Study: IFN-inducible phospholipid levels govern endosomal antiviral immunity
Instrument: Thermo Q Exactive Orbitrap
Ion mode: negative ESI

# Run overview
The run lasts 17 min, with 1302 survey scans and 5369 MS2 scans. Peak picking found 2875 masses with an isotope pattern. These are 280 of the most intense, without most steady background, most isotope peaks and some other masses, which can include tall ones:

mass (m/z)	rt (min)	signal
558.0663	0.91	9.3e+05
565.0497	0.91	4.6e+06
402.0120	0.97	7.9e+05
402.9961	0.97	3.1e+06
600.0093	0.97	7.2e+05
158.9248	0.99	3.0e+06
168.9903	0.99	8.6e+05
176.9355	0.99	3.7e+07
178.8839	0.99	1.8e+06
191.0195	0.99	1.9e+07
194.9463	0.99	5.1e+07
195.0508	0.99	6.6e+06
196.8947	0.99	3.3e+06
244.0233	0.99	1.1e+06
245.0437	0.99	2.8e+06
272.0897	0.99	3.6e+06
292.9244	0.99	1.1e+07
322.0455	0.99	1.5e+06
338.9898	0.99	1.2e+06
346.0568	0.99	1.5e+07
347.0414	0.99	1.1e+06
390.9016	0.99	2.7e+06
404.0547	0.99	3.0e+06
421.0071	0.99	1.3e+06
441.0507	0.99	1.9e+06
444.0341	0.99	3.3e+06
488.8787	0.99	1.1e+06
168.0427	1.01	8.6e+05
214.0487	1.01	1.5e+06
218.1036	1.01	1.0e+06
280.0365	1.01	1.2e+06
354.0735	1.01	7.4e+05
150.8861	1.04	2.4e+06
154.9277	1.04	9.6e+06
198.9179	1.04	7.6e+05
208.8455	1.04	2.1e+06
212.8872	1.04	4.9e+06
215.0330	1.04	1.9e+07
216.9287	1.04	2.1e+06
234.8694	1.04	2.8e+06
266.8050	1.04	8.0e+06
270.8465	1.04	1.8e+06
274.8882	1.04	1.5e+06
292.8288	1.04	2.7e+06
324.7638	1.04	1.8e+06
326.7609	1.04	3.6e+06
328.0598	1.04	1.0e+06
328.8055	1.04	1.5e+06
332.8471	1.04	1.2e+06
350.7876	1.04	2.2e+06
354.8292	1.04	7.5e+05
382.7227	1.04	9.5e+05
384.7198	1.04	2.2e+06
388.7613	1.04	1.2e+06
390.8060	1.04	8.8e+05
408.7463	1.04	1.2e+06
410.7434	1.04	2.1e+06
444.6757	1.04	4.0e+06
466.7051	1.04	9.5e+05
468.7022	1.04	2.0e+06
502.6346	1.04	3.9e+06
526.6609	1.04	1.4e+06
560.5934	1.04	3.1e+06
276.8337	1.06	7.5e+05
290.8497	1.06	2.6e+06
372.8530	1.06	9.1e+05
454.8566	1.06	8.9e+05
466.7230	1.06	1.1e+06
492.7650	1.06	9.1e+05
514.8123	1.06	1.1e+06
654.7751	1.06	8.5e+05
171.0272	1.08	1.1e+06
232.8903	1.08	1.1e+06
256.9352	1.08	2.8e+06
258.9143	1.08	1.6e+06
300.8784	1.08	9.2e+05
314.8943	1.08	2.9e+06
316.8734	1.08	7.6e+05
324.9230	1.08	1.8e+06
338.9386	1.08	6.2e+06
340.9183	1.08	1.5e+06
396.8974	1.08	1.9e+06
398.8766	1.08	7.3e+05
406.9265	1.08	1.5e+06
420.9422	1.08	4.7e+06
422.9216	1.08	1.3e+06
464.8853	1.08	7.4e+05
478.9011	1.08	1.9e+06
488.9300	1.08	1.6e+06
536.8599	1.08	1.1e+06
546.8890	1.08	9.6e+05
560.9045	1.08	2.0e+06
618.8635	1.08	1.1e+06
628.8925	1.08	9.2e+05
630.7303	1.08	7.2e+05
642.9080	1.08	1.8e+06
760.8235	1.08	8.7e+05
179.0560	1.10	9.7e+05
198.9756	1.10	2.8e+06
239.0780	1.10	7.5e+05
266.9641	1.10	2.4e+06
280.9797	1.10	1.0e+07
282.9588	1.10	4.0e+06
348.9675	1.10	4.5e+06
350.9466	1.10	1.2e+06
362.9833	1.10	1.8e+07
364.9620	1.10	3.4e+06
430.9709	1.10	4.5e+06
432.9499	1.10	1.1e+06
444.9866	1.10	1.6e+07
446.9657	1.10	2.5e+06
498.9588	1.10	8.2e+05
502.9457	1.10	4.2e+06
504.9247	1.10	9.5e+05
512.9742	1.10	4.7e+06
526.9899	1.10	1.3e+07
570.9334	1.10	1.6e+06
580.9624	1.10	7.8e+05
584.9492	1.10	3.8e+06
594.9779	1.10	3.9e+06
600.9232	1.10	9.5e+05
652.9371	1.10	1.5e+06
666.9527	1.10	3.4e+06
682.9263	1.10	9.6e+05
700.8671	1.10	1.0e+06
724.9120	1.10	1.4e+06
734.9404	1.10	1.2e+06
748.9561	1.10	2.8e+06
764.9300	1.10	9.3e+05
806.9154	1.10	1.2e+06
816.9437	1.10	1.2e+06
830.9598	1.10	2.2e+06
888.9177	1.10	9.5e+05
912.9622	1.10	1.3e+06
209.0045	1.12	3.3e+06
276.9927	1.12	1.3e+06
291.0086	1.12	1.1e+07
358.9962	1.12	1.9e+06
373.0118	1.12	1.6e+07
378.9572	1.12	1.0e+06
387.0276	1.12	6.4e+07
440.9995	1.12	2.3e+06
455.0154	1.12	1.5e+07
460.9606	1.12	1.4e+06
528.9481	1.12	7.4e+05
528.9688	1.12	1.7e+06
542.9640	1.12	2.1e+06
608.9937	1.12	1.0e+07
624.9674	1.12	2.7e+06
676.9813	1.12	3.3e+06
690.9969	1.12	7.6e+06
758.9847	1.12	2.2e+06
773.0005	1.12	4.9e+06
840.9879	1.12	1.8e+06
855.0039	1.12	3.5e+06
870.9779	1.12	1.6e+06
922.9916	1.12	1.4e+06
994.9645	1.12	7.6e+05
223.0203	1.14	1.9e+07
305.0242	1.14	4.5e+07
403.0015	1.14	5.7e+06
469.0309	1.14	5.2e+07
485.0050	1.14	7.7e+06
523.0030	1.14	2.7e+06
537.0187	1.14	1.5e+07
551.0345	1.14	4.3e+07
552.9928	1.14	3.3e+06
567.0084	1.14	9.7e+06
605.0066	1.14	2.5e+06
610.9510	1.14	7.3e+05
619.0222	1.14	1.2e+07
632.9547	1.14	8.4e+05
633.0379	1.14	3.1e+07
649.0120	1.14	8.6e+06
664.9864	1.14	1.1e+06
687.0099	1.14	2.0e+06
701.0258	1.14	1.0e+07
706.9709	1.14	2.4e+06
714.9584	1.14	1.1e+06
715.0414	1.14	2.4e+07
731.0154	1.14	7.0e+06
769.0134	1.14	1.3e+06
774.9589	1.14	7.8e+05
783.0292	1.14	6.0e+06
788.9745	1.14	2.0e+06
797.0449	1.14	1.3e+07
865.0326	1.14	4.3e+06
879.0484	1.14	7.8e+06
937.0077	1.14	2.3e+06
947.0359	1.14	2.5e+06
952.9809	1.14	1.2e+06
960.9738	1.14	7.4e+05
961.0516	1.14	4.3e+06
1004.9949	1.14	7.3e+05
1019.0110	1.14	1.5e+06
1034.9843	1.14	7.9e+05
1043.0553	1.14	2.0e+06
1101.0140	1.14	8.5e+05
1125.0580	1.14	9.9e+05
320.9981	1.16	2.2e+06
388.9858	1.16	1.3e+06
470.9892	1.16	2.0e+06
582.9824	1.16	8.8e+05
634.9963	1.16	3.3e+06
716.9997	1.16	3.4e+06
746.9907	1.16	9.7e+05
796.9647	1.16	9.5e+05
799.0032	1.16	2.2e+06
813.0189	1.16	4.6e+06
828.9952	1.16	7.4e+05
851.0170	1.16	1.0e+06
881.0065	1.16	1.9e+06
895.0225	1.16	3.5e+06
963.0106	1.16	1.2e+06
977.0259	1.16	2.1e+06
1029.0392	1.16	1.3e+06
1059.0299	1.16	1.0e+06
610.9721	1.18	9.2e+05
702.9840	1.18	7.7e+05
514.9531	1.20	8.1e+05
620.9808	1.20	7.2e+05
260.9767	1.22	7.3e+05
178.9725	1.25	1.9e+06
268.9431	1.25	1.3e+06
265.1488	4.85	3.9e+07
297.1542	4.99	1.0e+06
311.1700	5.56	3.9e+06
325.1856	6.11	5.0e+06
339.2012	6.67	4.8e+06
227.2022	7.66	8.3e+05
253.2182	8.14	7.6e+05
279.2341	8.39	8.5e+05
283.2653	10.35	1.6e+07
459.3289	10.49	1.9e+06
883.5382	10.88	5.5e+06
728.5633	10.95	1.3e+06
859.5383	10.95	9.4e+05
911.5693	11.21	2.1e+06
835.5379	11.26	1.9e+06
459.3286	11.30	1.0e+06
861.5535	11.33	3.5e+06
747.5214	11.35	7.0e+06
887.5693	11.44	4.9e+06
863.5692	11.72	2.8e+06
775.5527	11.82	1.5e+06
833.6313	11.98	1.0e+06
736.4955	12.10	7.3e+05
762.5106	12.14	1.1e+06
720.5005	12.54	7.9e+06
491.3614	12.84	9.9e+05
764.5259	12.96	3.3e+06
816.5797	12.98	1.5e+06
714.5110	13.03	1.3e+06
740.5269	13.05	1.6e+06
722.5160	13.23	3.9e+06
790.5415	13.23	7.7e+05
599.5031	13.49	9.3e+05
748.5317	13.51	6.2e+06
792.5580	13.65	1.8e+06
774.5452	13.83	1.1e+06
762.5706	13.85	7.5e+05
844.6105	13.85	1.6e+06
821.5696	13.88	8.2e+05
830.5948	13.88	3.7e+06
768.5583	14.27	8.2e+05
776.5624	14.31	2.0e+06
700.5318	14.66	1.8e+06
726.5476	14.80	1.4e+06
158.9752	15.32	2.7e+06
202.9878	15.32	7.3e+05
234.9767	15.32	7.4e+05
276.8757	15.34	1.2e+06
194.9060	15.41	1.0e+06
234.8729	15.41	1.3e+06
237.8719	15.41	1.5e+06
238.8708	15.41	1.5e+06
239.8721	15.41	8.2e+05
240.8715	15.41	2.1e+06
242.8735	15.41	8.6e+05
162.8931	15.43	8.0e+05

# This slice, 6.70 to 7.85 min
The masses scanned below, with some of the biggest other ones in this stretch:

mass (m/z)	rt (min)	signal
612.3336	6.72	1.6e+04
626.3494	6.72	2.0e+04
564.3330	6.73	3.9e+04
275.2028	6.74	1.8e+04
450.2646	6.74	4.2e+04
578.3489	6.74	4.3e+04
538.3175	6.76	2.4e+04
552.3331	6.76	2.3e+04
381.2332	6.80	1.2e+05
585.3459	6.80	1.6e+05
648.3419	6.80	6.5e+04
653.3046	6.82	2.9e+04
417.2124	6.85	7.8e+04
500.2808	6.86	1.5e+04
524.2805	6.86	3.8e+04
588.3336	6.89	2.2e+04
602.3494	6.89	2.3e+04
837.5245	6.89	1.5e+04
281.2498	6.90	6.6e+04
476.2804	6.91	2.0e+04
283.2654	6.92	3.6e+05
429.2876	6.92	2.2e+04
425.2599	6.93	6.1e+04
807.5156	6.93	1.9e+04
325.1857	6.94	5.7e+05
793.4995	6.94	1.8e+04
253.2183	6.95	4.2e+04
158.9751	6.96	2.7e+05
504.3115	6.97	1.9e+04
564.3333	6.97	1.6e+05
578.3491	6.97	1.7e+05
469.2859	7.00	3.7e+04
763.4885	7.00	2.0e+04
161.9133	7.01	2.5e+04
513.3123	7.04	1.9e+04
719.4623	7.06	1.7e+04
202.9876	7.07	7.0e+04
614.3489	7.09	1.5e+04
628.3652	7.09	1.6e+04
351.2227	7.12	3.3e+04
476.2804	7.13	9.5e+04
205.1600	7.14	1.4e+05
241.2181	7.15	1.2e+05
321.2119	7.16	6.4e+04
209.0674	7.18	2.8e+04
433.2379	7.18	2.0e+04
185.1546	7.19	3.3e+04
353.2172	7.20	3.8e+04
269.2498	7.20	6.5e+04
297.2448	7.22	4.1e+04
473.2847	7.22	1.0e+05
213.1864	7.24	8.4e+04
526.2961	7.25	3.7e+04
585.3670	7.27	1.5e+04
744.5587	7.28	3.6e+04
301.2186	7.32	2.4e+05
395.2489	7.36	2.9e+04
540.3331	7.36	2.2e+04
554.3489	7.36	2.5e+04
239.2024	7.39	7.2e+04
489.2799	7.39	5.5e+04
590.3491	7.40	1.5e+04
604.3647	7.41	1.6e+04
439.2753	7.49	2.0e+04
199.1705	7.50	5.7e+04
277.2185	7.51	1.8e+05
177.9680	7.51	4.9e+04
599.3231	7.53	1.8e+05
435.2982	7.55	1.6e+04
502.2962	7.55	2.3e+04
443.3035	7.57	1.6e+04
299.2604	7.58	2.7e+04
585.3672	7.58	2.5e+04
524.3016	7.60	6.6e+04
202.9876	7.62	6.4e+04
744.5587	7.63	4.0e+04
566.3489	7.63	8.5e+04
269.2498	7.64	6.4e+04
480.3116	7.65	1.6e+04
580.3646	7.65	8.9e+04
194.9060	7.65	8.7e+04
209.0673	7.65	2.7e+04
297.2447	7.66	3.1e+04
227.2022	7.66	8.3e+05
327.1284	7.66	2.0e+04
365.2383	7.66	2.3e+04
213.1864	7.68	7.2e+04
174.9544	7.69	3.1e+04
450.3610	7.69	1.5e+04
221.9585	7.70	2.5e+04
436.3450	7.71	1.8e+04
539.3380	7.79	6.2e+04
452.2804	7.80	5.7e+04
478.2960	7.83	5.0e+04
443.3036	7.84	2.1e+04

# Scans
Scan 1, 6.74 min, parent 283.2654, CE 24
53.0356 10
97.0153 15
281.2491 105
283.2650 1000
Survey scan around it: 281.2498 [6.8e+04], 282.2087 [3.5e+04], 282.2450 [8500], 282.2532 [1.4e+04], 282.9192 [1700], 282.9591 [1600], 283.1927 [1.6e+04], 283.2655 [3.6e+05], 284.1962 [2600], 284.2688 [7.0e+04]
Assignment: Ion C18H35O2-, likely [M-H]- of C18H36O2; structure open.

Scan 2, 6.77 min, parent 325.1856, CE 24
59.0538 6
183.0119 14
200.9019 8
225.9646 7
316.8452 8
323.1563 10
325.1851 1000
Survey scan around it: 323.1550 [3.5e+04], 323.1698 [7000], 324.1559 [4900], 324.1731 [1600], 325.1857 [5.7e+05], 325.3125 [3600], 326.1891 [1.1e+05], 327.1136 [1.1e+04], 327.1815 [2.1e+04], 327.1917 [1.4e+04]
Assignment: Ion formula probably C18H29O3S-. This scan alone may not settle the call.

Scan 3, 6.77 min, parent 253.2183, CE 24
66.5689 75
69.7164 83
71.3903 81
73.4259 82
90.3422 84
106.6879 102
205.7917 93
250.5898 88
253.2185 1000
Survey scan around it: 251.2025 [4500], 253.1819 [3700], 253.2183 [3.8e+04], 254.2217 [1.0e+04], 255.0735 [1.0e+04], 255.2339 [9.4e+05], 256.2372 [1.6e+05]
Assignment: Ion formula probably C16H29O2-. This scan alone may not settle the call.

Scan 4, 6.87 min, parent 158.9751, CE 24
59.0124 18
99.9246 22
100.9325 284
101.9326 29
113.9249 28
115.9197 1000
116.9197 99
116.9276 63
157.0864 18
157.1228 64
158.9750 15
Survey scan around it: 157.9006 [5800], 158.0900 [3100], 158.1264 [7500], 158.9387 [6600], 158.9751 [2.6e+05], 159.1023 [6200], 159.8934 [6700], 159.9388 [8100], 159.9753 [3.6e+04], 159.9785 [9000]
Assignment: Likely inorganic or metal-containing ion. (p = 0.80)

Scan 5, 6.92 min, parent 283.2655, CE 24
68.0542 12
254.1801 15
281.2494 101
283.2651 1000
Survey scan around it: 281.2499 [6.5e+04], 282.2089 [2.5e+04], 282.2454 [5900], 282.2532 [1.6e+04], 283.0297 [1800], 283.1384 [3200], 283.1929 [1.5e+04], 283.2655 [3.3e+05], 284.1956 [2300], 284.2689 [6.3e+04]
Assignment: Ion C18H35O2-, likely [M-H]- of C18H36O2; structure open.

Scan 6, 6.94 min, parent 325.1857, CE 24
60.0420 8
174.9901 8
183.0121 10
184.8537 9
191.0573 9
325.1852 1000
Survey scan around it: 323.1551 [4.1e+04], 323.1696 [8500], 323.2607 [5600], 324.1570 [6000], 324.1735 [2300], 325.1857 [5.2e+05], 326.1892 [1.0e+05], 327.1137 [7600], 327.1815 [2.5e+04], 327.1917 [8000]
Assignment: Ion formula probably C18H29O3S-. This scan alone may not settle the call.

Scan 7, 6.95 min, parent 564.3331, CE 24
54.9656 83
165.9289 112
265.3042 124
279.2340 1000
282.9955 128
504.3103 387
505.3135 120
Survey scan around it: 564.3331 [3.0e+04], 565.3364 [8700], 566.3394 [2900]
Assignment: Fragments are those of a lysophosphatidylcholine. Mass fits LPC 18:2, C26H50NO7P, as [M+HCOO]-.
Peak formulas, by exact mass: 279.2340 C18H31O2- | 504.3103 C25H47NO7P- (C2H4O2 lost)

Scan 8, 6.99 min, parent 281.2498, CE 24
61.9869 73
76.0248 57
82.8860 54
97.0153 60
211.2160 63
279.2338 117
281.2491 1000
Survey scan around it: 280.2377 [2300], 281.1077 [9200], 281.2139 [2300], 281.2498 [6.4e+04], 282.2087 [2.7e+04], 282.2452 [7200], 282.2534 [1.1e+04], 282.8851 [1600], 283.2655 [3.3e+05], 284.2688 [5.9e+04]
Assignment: The ion is C18H33O2-.

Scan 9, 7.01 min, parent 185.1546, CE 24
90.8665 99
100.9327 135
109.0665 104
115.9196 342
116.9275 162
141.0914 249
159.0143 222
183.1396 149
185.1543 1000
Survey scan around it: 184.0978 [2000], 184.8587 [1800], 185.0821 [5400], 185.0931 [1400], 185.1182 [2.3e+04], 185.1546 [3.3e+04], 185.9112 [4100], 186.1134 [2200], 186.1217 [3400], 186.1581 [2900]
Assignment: Ion formula probably C11H21O2-. The spectrum may be mixed.

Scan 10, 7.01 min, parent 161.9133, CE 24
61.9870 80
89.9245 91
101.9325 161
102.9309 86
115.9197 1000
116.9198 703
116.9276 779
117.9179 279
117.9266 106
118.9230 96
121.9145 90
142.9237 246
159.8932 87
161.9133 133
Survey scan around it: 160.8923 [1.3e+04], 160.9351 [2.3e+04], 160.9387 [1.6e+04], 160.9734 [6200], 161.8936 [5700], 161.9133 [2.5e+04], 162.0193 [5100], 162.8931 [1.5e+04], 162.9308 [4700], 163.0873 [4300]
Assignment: Likely inorganic or metal-containing ion. (p = 0.80)

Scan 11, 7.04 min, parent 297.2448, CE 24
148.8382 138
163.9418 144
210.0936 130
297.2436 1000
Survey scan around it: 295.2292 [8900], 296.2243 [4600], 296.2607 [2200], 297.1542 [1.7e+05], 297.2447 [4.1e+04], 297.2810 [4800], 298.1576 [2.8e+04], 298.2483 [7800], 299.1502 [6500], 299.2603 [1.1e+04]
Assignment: The ion is C18H33O3-. The spectrum may be mixed.

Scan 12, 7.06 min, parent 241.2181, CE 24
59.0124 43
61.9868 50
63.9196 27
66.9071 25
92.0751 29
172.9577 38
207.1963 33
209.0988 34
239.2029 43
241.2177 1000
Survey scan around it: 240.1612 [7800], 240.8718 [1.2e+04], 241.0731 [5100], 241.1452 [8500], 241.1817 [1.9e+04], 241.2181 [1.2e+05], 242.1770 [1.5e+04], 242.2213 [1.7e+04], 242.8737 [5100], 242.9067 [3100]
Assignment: Ion formula probably C15H29O2-. This scan alone may not settle the call.

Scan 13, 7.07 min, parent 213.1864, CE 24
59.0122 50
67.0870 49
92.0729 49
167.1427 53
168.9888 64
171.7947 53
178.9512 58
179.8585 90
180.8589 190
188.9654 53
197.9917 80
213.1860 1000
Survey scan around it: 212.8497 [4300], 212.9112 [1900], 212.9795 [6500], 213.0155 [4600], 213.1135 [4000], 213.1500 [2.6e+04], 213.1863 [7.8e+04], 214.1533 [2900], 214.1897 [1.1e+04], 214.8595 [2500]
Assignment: Likely inorganic or metal-containing ion. This scan alone may not settle the call. (p = 0.78)

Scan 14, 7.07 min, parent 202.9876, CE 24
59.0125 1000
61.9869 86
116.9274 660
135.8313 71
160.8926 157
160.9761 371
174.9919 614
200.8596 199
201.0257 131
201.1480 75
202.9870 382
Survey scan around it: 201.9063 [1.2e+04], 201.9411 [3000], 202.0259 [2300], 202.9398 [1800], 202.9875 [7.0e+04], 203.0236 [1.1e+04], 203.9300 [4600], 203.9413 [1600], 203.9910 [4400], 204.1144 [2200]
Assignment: Neutral losses: CO to 174.9919, C2H2O to 160.9761.

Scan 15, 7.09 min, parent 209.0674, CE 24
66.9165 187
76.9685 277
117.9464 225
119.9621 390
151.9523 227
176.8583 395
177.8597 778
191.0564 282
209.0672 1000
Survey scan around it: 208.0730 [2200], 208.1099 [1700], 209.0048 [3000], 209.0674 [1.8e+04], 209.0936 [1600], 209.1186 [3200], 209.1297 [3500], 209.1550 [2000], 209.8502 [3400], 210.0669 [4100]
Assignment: Likely inorganic or metal-containing ion. (p = 0.80) The spectrum may be mixed.

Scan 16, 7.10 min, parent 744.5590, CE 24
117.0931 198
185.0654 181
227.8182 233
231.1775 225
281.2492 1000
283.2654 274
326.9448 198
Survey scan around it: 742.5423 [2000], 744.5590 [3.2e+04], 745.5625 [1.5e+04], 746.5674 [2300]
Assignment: Likely the lipid PE 36:1 (C41H80NO8P, [M-H]-). (p = 0.80).
Peak formulas, by exact mass: 117.0931 C6H13O2- | 281.2492 C18H33O2- | 283.2654 C18H35O2-

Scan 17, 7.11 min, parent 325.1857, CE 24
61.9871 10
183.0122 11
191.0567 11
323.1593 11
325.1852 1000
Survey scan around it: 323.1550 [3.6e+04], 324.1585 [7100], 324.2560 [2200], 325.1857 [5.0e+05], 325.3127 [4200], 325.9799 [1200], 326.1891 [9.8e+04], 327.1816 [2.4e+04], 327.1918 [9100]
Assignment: Ion formula probably C18H29O3S-. This scan alone may not settle the call.

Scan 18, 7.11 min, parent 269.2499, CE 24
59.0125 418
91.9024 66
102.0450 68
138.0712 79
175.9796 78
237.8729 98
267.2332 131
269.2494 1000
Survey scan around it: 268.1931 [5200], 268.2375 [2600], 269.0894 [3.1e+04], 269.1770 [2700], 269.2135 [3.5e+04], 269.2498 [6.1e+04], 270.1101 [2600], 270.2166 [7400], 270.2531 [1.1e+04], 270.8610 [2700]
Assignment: Ion C17H33O2-, likely [M-H]- of C17H34O2; structure open. The spectrum may be mixed.

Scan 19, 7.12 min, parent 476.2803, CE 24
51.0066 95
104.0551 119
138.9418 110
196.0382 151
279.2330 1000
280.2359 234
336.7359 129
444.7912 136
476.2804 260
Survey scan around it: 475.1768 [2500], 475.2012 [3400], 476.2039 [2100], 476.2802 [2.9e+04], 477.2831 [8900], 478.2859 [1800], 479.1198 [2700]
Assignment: lysophosphatidylethanolamine; LPE 18:2; C23H44NO7P; [M-H]-. Double-bond position and branching are not determined.
Peak formulas, by exact mass: 196.0382 C5H11NO5P- | 279.2330 C18H31O2- | 476.2804 C23H43NO7P- precursor

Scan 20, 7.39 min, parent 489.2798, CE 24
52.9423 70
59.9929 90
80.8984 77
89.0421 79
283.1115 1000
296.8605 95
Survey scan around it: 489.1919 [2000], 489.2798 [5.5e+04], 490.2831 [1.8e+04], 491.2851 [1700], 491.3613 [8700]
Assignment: Formula candidates: C28H42O5P-, score 0.21.

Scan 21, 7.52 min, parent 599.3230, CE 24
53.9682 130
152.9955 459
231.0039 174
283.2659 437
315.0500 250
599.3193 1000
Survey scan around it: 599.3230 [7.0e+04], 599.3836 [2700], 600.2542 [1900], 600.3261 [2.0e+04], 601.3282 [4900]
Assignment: The ion is C27H52O12P-.

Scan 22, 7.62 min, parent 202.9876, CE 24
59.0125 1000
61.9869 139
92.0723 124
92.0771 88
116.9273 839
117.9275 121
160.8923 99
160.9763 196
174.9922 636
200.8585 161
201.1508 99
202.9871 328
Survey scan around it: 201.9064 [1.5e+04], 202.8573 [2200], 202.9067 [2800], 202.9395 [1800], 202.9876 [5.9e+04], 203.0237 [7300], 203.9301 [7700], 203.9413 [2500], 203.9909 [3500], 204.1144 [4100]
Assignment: Neutral losses: CO to 174.9922, C2H2O to 160.9763.

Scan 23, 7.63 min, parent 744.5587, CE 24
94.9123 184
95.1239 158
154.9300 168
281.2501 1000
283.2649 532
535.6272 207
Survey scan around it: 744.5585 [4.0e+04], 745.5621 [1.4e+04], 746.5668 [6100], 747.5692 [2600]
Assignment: Likely the lipid PE 36:1 (C41H80NO8P, [M-H]-). (p = 0.89).
Peak formulas, by exact mass: 281.2501 C18H33O2- | 283.2649 C18H35O2-

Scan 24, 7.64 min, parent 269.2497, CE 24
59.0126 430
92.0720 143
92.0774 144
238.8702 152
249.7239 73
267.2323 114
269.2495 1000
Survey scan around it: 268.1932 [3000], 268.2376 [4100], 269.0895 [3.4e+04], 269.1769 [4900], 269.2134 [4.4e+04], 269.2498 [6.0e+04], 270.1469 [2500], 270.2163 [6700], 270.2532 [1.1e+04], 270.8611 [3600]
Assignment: Ion C17H33O2-, likely [M-H]- of C17H34O2; structure open. The spectrum may be mixed.

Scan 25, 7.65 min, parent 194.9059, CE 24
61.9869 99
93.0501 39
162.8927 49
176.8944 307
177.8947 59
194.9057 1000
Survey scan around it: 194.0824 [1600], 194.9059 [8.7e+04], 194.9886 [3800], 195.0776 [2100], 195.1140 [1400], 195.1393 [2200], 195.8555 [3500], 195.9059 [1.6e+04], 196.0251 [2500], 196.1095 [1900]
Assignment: Likely inorganic or metal-containing ion. (p = 0.80)

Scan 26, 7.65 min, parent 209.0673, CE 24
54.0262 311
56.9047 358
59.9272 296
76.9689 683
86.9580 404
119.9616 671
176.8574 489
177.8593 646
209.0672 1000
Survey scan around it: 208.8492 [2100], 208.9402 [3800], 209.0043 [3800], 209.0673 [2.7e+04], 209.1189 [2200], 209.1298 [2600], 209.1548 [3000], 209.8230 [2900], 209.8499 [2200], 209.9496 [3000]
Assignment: Likely inorganic or metal-containing ion. (p = 0.80) The spectrum may be mixed.

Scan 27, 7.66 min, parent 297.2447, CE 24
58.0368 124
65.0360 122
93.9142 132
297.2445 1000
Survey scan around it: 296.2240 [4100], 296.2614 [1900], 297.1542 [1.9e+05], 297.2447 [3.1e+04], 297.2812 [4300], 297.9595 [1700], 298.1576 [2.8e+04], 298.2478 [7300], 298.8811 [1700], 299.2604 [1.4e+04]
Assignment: Ion formula probably C18H33O3-. This scan alone may not settle the call. The spectrum may be mixed.

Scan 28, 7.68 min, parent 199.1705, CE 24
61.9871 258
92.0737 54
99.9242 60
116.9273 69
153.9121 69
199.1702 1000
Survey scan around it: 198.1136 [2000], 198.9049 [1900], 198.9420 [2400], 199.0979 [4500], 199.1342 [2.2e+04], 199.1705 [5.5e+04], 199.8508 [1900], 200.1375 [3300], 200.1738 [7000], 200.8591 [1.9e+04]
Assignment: Ion formula probably C12H23O2-. This scan alone may not settle the call.

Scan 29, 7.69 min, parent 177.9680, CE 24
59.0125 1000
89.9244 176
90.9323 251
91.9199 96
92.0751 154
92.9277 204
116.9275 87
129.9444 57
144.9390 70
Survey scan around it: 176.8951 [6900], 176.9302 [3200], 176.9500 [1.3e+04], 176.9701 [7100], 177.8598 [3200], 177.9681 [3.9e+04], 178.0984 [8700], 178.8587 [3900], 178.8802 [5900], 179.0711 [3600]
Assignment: Likely inorganic or metal-containing ion. (p = 0.80)

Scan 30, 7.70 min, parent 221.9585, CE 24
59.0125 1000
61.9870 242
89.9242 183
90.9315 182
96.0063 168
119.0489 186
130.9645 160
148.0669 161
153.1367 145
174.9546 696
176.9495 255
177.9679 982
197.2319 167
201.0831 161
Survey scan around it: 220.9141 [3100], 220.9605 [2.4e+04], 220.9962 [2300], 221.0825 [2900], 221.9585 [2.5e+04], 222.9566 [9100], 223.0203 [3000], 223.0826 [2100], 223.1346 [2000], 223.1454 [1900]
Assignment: Likely inorganic or metal-containing ion. (p = 0.80)

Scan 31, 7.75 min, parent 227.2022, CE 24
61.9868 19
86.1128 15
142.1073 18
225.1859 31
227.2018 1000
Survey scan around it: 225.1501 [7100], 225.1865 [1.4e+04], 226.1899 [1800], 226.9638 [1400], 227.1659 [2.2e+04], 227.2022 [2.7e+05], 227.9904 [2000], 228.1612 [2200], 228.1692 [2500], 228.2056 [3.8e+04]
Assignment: Ion formula probably C14H27O2-. This scan alone may not settle the call.

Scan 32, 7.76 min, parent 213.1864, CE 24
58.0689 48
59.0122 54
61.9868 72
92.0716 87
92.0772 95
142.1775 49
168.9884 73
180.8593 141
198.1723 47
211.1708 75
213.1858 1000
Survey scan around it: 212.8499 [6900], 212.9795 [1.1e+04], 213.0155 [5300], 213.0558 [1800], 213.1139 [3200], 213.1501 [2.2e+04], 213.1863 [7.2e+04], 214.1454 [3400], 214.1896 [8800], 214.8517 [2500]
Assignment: Ion formula probably C13H25O2-. This scan alone may not settle the call.

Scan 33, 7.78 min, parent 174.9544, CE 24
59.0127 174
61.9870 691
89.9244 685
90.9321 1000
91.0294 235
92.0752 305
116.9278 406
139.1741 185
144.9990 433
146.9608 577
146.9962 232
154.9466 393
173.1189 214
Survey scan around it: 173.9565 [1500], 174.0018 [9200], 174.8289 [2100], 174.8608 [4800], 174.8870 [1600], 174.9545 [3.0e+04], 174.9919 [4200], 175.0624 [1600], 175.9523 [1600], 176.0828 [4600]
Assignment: Likely inorganic or metal-containing ion. (p = 0.80)

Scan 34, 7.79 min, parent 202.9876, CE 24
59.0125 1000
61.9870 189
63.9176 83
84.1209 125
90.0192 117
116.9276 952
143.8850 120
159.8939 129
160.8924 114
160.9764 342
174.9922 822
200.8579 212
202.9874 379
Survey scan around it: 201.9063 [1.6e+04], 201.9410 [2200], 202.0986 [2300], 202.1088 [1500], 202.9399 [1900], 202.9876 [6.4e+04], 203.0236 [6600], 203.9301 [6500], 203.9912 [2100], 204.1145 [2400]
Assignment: Neutral losses: CO to 174.9922, C2H2O to 160.9764.

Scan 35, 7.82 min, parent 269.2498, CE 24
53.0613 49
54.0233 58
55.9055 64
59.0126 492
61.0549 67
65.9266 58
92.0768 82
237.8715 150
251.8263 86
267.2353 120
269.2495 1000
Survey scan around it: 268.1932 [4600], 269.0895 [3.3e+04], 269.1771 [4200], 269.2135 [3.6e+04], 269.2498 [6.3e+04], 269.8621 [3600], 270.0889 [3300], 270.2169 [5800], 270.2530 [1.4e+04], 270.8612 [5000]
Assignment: Ion C17H33O2-, likely [M-H]- of C17H34O2; structure open. The spectrum may be mixed.

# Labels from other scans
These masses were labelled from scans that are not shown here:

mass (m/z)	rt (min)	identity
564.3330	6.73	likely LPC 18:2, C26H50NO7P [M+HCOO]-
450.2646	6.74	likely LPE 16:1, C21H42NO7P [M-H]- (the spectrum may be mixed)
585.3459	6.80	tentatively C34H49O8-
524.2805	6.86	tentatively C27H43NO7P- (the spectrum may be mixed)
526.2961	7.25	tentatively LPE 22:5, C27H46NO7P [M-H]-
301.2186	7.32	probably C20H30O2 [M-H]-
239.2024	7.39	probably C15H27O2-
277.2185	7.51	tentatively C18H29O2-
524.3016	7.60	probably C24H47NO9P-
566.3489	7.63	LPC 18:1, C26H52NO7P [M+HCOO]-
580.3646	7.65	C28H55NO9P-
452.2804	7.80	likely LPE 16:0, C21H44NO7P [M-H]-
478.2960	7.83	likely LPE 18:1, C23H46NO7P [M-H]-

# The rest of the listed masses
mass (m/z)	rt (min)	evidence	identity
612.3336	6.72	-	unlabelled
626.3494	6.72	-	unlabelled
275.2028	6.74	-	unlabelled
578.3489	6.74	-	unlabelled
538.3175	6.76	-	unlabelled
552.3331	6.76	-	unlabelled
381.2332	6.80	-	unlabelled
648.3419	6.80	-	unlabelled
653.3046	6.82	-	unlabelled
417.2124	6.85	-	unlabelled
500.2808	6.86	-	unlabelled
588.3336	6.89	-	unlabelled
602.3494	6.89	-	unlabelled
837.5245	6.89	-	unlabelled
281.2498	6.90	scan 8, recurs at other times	probably C18H33O2- (perhaps background, or a peak's tail)
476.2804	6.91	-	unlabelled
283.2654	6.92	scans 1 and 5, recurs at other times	probably C18H36O2 [M-H]- (perhaps background, or a peak's tail)
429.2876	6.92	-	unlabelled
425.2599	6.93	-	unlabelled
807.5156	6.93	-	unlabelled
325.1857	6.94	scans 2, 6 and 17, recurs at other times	tentatively C18H29O3S- (perhaps background, or a peak's tail)
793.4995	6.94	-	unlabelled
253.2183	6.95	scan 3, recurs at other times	tentatively C16H29O2- (perhaps background, or a peak's tail)
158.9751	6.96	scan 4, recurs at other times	probably an inorganic or metal-containing ion (perhaps background, or a peak's tail)
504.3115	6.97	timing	probably an in-source fragment of the molecule that gives 564.3333 (LPC 18:2)
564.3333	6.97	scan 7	LPC 18:2, C26H50NO7P [M+HCOO]-
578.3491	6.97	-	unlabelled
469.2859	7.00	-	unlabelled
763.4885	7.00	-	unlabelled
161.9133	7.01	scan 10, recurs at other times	probably an inorganic or metal-containing ion (perhaps background, or a peak's tail)
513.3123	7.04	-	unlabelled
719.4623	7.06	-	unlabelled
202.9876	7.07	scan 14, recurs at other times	unlabelled (perhaps background, or a peak's tail)
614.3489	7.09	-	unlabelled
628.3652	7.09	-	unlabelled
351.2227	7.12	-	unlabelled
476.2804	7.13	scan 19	LPE 18:2, C23H44NO7P [M-H]-
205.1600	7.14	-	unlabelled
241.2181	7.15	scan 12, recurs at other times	tentatively C15H29O2- (perhaps background, or a peak's tail)
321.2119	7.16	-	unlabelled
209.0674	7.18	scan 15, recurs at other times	probably an inorganic or metal-containing ion (perhaps background, or a peak's tail)
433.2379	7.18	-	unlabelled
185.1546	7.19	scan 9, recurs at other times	tentatively C11H21O2- (the spectrum may be mixed) (perhaps background, or a peak's tail)
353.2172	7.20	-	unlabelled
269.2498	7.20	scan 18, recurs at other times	probably C17H34O2 [M-H]- (the spectrum may be mixed) (perhaps background, or a peak's tail)
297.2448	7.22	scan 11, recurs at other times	probably C18H33O3- (the spectrum may be mixed) (perhaps background, or a peak's tail)
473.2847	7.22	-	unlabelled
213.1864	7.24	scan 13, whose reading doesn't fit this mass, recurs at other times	unlabelled (perhaps background, or a peak's tail)
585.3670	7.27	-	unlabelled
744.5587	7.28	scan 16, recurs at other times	likely PE 36:1, C41H80NO8P [M-H]- (perhaps background, or a peak's tail)
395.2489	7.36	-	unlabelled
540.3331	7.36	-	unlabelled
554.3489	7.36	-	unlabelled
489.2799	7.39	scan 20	unlabelled
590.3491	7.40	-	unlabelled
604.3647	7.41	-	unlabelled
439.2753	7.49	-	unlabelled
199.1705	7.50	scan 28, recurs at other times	tentatively C12H23O2- (perhaps background, or a peak's tail)
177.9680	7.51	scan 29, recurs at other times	probably an inorganic or metal-containing ion (perhaps background, or a peak's tail)
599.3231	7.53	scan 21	probably C27H52O12P-
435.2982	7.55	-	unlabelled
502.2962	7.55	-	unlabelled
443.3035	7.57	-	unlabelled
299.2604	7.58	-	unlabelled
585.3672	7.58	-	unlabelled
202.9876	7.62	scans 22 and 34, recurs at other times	unlabelled (perhaps background, or a peak's tail)
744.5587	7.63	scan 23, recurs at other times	likely PE 36:1, C41H80NO8P [M-H]- (perhaps background, or a peak's tail)
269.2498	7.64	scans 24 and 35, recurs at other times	probably C17H34O2 [M-H]- (the spectrum may be mixed) (perhaps background, or a peak's tail)
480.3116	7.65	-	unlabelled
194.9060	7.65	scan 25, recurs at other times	probably an inorganic or metal-containing ion (perhaps background, or a peak's tail)
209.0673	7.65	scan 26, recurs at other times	probably an inorganic or metal-containing ion (perhaps background, or a peak's tail)
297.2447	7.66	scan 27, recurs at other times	tentatively C18H33O3- (the spectrum may be mixed) (perhaps background, or a peak's tail)
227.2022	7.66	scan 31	tentatively C14H27O2-
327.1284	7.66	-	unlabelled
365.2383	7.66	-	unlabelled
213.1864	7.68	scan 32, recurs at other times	tentatively C13H25O2- (perhaps background, or a peak's tail)
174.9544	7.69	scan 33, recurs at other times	probably an inorganic or metal-containing ion (perhaps background, or a peak's tail)
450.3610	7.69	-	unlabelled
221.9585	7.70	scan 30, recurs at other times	probably an inorganic or metal-containing ion (perhaps background, or a peak's tail)
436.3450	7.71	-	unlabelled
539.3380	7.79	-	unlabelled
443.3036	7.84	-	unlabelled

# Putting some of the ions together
- At 6.97 min, 2 masses probably come from one molecule, LPC 18:2 (C26H50NO7P): 564.3333 [M+HCOO]- and 504.3115 fragment.